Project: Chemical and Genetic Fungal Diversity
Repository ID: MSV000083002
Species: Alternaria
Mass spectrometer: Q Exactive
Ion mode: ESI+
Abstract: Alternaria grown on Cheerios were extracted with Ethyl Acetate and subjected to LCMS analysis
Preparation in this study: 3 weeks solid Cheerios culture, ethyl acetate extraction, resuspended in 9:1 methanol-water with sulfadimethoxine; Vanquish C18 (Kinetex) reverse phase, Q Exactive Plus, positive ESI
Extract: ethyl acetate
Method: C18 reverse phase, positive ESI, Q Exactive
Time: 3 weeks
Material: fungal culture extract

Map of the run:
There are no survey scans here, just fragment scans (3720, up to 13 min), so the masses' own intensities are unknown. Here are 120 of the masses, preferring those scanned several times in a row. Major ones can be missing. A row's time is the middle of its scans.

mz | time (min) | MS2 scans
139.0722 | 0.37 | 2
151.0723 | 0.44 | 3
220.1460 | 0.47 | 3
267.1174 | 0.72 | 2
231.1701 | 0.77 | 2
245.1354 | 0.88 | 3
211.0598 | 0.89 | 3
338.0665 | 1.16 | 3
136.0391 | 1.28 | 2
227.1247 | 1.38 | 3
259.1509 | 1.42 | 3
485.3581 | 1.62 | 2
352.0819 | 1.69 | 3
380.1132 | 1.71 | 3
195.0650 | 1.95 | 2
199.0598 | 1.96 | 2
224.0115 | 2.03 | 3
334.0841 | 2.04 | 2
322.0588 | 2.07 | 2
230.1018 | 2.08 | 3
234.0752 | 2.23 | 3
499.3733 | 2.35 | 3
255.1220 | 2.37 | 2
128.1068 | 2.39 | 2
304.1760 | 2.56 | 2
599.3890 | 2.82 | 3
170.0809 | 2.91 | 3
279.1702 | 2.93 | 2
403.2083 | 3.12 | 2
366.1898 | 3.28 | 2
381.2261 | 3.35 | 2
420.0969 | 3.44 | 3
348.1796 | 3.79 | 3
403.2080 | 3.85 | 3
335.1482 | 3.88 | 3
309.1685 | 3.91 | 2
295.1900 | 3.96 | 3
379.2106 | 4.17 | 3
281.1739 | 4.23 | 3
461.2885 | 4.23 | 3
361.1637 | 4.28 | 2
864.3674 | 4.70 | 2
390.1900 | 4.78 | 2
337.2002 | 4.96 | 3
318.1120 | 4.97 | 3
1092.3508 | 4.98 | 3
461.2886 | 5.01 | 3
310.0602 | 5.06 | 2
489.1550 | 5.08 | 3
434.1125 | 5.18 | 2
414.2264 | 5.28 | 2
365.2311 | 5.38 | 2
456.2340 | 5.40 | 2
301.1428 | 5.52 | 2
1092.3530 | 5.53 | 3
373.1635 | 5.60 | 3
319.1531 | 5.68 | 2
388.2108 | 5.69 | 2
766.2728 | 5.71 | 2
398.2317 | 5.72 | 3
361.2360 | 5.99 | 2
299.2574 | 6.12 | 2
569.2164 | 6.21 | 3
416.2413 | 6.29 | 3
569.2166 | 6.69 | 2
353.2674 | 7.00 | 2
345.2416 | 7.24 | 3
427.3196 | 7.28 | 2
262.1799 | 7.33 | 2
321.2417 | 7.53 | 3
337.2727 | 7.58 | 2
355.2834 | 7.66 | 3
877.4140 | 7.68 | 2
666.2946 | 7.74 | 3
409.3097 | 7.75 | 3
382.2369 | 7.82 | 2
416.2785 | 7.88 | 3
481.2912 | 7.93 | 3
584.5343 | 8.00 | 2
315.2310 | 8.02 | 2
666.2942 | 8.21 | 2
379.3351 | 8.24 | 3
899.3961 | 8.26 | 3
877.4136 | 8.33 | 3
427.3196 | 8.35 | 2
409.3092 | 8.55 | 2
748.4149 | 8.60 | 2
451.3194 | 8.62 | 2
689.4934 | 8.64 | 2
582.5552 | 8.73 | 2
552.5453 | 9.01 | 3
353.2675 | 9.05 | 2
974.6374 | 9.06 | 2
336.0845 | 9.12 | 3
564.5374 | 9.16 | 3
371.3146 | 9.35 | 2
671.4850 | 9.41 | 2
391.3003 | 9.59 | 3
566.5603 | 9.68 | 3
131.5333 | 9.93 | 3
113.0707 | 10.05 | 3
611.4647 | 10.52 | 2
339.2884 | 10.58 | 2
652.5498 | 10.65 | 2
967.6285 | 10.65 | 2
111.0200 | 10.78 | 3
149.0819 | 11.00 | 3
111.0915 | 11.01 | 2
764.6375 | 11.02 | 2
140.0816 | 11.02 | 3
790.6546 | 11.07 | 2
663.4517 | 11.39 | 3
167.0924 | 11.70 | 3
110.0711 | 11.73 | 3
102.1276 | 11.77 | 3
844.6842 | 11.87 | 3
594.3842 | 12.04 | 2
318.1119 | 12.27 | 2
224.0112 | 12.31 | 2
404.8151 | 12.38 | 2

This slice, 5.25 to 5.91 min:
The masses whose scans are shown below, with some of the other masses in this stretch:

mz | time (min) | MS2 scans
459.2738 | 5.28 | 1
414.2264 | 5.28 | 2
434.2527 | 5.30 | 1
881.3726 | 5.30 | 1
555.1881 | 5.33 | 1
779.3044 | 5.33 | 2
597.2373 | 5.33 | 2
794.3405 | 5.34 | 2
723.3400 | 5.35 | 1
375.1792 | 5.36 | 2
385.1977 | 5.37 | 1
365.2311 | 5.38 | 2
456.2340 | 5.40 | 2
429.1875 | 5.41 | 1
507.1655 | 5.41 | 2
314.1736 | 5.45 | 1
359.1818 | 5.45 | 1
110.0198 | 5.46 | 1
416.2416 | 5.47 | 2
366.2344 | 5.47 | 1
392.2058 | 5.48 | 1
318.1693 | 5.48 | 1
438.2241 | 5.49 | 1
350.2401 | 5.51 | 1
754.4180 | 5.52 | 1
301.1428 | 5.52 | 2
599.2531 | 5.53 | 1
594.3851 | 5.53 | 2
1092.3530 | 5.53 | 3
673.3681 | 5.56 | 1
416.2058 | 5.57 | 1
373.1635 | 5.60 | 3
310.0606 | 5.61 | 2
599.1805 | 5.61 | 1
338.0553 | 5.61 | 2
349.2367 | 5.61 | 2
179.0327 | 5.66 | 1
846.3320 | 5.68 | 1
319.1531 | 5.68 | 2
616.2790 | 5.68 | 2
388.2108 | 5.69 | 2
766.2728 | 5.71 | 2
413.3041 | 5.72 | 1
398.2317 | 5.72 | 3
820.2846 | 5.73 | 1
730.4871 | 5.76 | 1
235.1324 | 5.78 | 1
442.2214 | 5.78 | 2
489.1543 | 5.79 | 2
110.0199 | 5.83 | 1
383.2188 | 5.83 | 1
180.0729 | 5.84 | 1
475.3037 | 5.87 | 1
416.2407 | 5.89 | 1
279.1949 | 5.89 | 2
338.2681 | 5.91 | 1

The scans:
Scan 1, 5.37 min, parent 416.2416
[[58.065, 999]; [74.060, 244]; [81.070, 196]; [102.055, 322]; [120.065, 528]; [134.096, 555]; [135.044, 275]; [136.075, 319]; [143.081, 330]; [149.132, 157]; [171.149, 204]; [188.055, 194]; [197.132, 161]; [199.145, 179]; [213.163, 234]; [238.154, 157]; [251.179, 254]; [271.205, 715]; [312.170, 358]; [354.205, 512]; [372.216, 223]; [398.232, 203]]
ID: Likely formula C24H33NO5 ([M+H]+, ion C24H34NO5+). This scan alone may not settle the call. Confidence 0.75.
Peak assignments:
398.232: C24H32NO4+ (H2O lost)
372.216: C22H30NO4+ (C2H4O lost)
354.205: C22H28NO3+ (C2H6O2 lost)
271.205: C19H27O+
251.179: C19H23+
213.163: C16H21+
197.132: C15H17+
188.055: C7H10NO5+
149.132: C11H17+
136.075: C8H10NO+
135.044: C8H7O2+
134.096: C9H12N+
120.065: C4H10NO3+
102.055: C4H8NO2+
81.070: C6H9+
74.060: C3H8NO+
58.065: C3H8N+

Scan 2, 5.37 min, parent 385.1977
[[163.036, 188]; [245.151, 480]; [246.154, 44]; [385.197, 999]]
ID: Likely formula C21H30O5 ([M+Na]+, ion C21H30NaO5+). Confidence 0.72.
Peak assignments:
385.197: C21H30NaO5+ (precursor)
245.151: C14H22NaO2+
163.036: C7H8NaO3+
Ranked candidates for C21H30O5 [M+Na]+:
Talarolutin A, CC1CC(=O)C2=C(O1)OC1(C)CCC3C(C)(C)C(O)CC(=O)C3(C)C1C2 (0.06)
CC1CC(=O)C2=C(O1)OC1(C)CCC3(O)C(C)(C)CCC(=O)C3(C)C1C2 (0.04)
not listed (0.90)

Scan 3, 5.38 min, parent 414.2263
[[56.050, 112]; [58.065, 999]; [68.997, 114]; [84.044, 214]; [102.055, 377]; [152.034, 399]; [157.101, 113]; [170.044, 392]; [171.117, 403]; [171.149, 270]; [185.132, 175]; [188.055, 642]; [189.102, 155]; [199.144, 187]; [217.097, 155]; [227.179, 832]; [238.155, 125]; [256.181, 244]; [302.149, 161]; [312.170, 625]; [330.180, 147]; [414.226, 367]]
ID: Likely formula C24H31NO5 ([M+H]+, ion C24H32NO5+). Confidence 0.85.
Peak assignments:
414.226: C24H32NO5+ (precursor)
238.155: C14H22O3+•
227.179: C17H23+
188.055: C7H10NO5+
185.132: C14H17+
171.117: C13H15+
170.044: C7H8NO4+
157.101: C12H13+
152.034: C7H6NO3+
102.055: C4H8NO2+
84.044: C4H6NO+
68.997: C3HO2+
58.065: C3H8N+
56.050: C3H6N+

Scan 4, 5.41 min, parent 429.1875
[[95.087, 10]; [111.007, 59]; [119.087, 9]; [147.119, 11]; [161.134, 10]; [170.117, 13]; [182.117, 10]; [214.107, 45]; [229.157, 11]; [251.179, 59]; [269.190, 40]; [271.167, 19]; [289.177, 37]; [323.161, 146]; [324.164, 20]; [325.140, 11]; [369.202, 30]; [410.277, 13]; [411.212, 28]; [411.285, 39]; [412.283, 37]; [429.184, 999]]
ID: Small ions: 170.117 C9H16NO2+, 111.007 C5H3O3+.

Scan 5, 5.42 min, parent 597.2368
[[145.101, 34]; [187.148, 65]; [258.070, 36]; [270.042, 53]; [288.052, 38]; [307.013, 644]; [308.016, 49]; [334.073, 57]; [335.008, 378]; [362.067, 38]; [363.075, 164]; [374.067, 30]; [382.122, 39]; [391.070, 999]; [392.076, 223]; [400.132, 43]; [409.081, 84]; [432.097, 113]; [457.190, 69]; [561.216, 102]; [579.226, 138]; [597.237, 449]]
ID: Mass differences fit H2O to 579.226, 2 H2O to 561.216. Candidate ion formulas, none certain: C30H37N4O7S+ 0.24.

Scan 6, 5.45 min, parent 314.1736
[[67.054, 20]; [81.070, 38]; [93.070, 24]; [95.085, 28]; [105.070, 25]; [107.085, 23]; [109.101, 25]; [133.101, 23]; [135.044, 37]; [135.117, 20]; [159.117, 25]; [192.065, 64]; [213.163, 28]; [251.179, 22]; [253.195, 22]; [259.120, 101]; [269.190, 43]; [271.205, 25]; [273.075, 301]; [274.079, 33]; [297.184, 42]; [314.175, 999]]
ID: Tentative composition C19H24NO3+. This scan alone may not settle the call.

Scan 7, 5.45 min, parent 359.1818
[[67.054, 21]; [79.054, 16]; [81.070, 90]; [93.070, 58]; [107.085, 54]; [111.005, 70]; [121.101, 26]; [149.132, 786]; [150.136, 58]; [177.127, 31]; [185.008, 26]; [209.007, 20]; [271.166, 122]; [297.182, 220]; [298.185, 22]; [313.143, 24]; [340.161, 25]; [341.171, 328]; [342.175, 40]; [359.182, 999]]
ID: Likely formula C19H28O5 ([M+Na]+, ion C19H28NaO5+). Confidence 0.78.
Peak assignments:
359.182: C19H28NaO5+ (precursor)
341.171: C19H26NaO4+ (H2O lost)
297.182: C18H26NaO2+ (CH2O3 lost)
271.166: C16H24NaO2+ (C3H4O3 lost)
149.132: C11H17+
111.005: C3H4NaO3+
107.085: C8H11+
93.070: C7H9+
81.070: C6H9+

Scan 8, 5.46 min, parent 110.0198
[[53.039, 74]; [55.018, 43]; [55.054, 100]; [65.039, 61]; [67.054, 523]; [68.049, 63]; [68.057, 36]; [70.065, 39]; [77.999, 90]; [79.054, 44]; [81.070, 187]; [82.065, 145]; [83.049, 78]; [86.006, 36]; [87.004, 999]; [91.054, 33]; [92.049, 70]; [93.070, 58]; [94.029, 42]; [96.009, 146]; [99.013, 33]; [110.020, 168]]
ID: Small ions: 65.039 C5H5+.

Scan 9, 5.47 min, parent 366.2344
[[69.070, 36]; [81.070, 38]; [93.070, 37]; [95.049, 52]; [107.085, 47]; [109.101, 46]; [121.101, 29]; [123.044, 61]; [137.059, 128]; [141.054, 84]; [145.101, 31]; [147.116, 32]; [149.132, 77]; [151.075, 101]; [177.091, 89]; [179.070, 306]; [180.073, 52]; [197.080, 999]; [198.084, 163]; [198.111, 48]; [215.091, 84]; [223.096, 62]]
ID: Likely formula C21H32O5 ([M+H]+, ion C21H33O5+). The selected precursor is its M+1 isotope peak. Confidence 0.88.

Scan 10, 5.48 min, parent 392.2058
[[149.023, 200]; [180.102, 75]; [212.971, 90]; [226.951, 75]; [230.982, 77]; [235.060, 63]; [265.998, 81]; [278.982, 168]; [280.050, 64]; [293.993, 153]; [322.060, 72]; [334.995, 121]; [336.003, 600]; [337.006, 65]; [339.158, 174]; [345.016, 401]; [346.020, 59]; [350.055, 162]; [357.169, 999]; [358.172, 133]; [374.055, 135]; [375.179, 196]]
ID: Likely formula C21H26O6 ([M+NH4]+, ion C21H30NO6+).

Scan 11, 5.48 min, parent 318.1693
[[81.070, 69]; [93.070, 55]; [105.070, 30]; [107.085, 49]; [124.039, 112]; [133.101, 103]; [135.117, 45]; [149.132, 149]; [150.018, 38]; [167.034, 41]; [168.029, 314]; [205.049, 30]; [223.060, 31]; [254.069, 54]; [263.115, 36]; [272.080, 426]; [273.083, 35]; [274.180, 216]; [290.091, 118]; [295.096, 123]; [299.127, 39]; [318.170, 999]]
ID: Ion formula C18H24NO4+; adduct and structure open. Confidence 0.99.
Peak assignments:
318.170: C18H24NO4+ (precursor)
274.180: C17H24NO2+ (CO2 lost)
205.049: C11H9O4+
168.029: C7H6NO4+
167.034: C8H7O4+
150.018: C7H4NO3+
149.132: C11H17+
135.117: C10H15+
133.101: C10H13+
124.039: C6H6NO2+
107.085: C8H11+
105.070: C8H9+
93.070: C7H9+
81.070: C6H9+

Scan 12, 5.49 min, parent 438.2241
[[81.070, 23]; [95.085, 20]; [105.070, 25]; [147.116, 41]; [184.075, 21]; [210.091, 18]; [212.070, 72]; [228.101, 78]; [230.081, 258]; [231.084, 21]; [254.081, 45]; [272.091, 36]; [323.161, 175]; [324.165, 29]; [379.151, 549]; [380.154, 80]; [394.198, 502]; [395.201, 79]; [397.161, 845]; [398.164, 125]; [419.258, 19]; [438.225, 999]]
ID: Elutes with scan 1, and together they fit one molecule, C24H33NO5, as [M+H]+ there and [M+Na]+ here. So this ion is probably C24H33NNaO5+.
Peak assignments:
438.225: C24H33NNaO5+ (precursor)
394.198: C22H29NNaO4+ (C2H4O lost)
379.151: C21H24NaO5+ (C3H9N lost)
323.161: C19H24NaO3+
272.091: C15H14NO4+
254.081: C15H12NO3+
230.081: C13H12NO3+
228.101: C14H14NO2+
212.070: C13H10NO2+
147.116: C11H15+

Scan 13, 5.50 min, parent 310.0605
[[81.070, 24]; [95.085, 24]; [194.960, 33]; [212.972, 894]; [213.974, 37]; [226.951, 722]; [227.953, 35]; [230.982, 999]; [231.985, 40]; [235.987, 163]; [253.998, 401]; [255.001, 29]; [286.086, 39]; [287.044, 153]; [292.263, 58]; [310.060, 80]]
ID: Likely inorganic or metal-containing ion. Confidence 0.80.

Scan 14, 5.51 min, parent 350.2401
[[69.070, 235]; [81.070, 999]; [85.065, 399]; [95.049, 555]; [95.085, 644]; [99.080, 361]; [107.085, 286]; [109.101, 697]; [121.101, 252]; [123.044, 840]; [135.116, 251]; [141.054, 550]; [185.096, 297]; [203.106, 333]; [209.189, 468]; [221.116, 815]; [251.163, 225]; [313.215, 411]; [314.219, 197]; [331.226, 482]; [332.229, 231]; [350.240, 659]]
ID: Tentative composition C21H33O4+. The selected precursor is its M+1 isotope peak. Confidence 0.75.

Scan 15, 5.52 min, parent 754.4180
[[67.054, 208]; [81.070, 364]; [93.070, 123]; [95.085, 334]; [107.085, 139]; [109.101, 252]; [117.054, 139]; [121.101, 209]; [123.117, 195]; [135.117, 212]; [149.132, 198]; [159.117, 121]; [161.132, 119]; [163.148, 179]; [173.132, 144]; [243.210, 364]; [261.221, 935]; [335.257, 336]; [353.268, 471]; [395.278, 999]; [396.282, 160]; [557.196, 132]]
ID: Small ions: 173.132 C13H17+, 163.148 C12H19+, 161.132 C12H17+, 159.117 C12H15+, 149.132 C11H17+, 135.117 C10H15+, 123.117 C9H15+, 121.101 C9H13+, 117.054 C5H9O3+, 109.101 C8H13+, 107.085 C8H11+, 95.085 C7H11+, 93.070 C7H9+, 81.070 C6H9+, 67.054 C5H7+. Candidate ion formulas, none certain: C39H64NO11S+ 0.13.

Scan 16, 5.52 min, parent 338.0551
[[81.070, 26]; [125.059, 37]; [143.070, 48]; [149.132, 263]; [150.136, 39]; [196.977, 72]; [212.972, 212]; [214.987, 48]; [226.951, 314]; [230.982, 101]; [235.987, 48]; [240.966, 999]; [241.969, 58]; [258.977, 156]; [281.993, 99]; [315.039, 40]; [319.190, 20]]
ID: Likely inorganic or metal-containing ion. This scan alone may not settle the call. Confidence 0.78.

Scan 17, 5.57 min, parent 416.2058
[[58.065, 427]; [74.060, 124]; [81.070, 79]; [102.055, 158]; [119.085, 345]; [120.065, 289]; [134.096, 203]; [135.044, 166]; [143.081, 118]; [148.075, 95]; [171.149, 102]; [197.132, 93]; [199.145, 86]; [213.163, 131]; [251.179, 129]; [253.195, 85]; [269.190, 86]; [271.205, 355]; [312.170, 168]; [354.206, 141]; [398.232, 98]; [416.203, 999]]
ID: Small ions: 171.149 C9H19N2O+, 143.081 C6H11N2O2+, 134.096 C9H12N+, 120.065 C4H10NO3+, 119.085 C9H11+, 102.055 C4H8NO2+, 81.070 C6H9+, 74.060 C3H8NO+, 58.065 C3H8N+.

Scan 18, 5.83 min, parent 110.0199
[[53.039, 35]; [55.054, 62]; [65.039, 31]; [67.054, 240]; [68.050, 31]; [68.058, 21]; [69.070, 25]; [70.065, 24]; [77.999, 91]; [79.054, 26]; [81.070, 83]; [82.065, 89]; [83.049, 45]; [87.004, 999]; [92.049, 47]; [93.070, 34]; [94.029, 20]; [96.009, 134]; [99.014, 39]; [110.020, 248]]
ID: Unassigned.

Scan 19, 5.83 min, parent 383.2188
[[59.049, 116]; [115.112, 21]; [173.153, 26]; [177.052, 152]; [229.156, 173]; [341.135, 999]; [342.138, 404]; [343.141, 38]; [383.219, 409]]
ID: Likely formula C22H32O4 ([M+Na]+, ion C22H32NaO4+). Some main peaks are unassigned, so the spectrum may be mixed.

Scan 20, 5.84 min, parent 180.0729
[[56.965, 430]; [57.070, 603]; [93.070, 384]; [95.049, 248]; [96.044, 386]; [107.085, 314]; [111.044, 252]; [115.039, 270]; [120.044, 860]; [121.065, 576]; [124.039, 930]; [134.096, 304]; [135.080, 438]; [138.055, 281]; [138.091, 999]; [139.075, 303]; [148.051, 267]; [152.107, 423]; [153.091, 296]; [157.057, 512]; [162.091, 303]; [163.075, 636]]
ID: Small ions: 134.096 C9H12N+, 111.044 C6H7O2+, 107.085 C8H11+, 96.044 C5H6NO+, 57.070 C4H9+.

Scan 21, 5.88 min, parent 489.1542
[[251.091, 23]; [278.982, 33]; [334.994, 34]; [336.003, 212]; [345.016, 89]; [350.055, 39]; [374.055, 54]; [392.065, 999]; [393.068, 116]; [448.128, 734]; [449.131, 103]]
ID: Not annotated.

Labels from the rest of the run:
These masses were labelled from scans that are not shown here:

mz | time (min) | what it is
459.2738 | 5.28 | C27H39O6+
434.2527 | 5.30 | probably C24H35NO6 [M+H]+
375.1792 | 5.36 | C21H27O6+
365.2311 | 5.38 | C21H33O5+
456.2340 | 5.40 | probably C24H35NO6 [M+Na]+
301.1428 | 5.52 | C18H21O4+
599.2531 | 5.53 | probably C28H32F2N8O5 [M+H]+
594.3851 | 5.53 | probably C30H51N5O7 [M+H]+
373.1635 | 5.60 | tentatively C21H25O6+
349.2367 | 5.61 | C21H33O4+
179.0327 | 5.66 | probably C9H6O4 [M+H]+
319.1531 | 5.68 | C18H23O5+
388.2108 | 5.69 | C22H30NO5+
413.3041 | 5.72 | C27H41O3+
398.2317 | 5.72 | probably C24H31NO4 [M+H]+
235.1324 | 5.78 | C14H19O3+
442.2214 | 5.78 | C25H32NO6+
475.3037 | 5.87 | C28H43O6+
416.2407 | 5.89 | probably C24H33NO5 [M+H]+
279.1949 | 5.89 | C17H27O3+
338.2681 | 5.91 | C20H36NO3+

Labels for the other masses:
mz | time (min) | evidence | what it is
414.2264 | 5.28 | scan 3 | probably C24H31NO5 [M+H]+
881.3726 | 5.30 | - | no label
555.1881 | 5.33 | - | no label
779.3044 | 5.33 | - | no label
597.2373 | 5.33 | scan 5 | no label
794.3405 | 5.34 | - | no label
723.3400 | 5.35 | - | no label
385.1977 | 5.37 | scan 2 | probably C21H30O5 [M+Na]+
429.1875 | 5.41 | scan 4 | no label
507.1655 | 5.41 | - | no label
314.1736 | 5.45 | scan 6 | tentatively C19H24NO3+
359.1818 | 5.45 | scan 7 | probably C19H28O5 [M+Na]+
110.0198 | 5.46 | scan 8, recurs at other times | no label (perhaps background, or a peak's tail)
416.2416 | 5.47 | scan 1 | probably C24H33NO5 [M+H]+
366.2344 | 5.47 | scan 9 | perhaps an isotope peak of C21H33O5+
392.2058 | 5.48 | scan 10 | probably C21H26O6 [M+NH4]+
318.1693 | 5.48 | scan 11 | C18H24NO4+
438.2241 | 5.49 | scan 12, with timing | probably [M+Na]+ of the molecule that gives 416.2416 (C24H33NO5)
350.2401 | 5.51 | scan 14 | perhaps an isotope peak of C21H33O4+
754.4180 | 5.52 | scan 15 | no label
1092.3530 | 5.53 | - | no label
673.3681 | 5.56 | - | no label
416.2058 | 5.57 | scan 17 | no label
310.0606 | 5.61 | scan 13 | probably an inorganic or metal-containing ion
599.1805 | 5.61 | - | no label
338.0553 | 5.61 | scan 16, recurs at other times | probably an inorganic or metal-containing ion (perhaps background, or a peak's tail)
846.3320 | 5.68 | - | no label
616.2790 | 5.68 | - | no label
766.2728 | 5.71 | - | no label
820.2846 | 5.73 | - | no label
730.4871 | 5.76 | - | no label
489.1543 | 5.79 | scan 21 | no label
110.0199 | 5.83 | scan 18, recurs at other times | no label (perhaps background, or a peak's tail)
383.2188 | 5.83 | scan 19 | probably C22H32O4 [M+Na]+ (the spectrum may be mixed)
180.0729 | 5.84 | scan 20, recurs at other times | no label (perhaps background, or a peak's tail)

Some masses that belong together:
- At 5.47 min, 2 masses probably come from one molecule, C24H33NO5: 416.2416 [M+H]+ and 438.2241 [M+Na]+.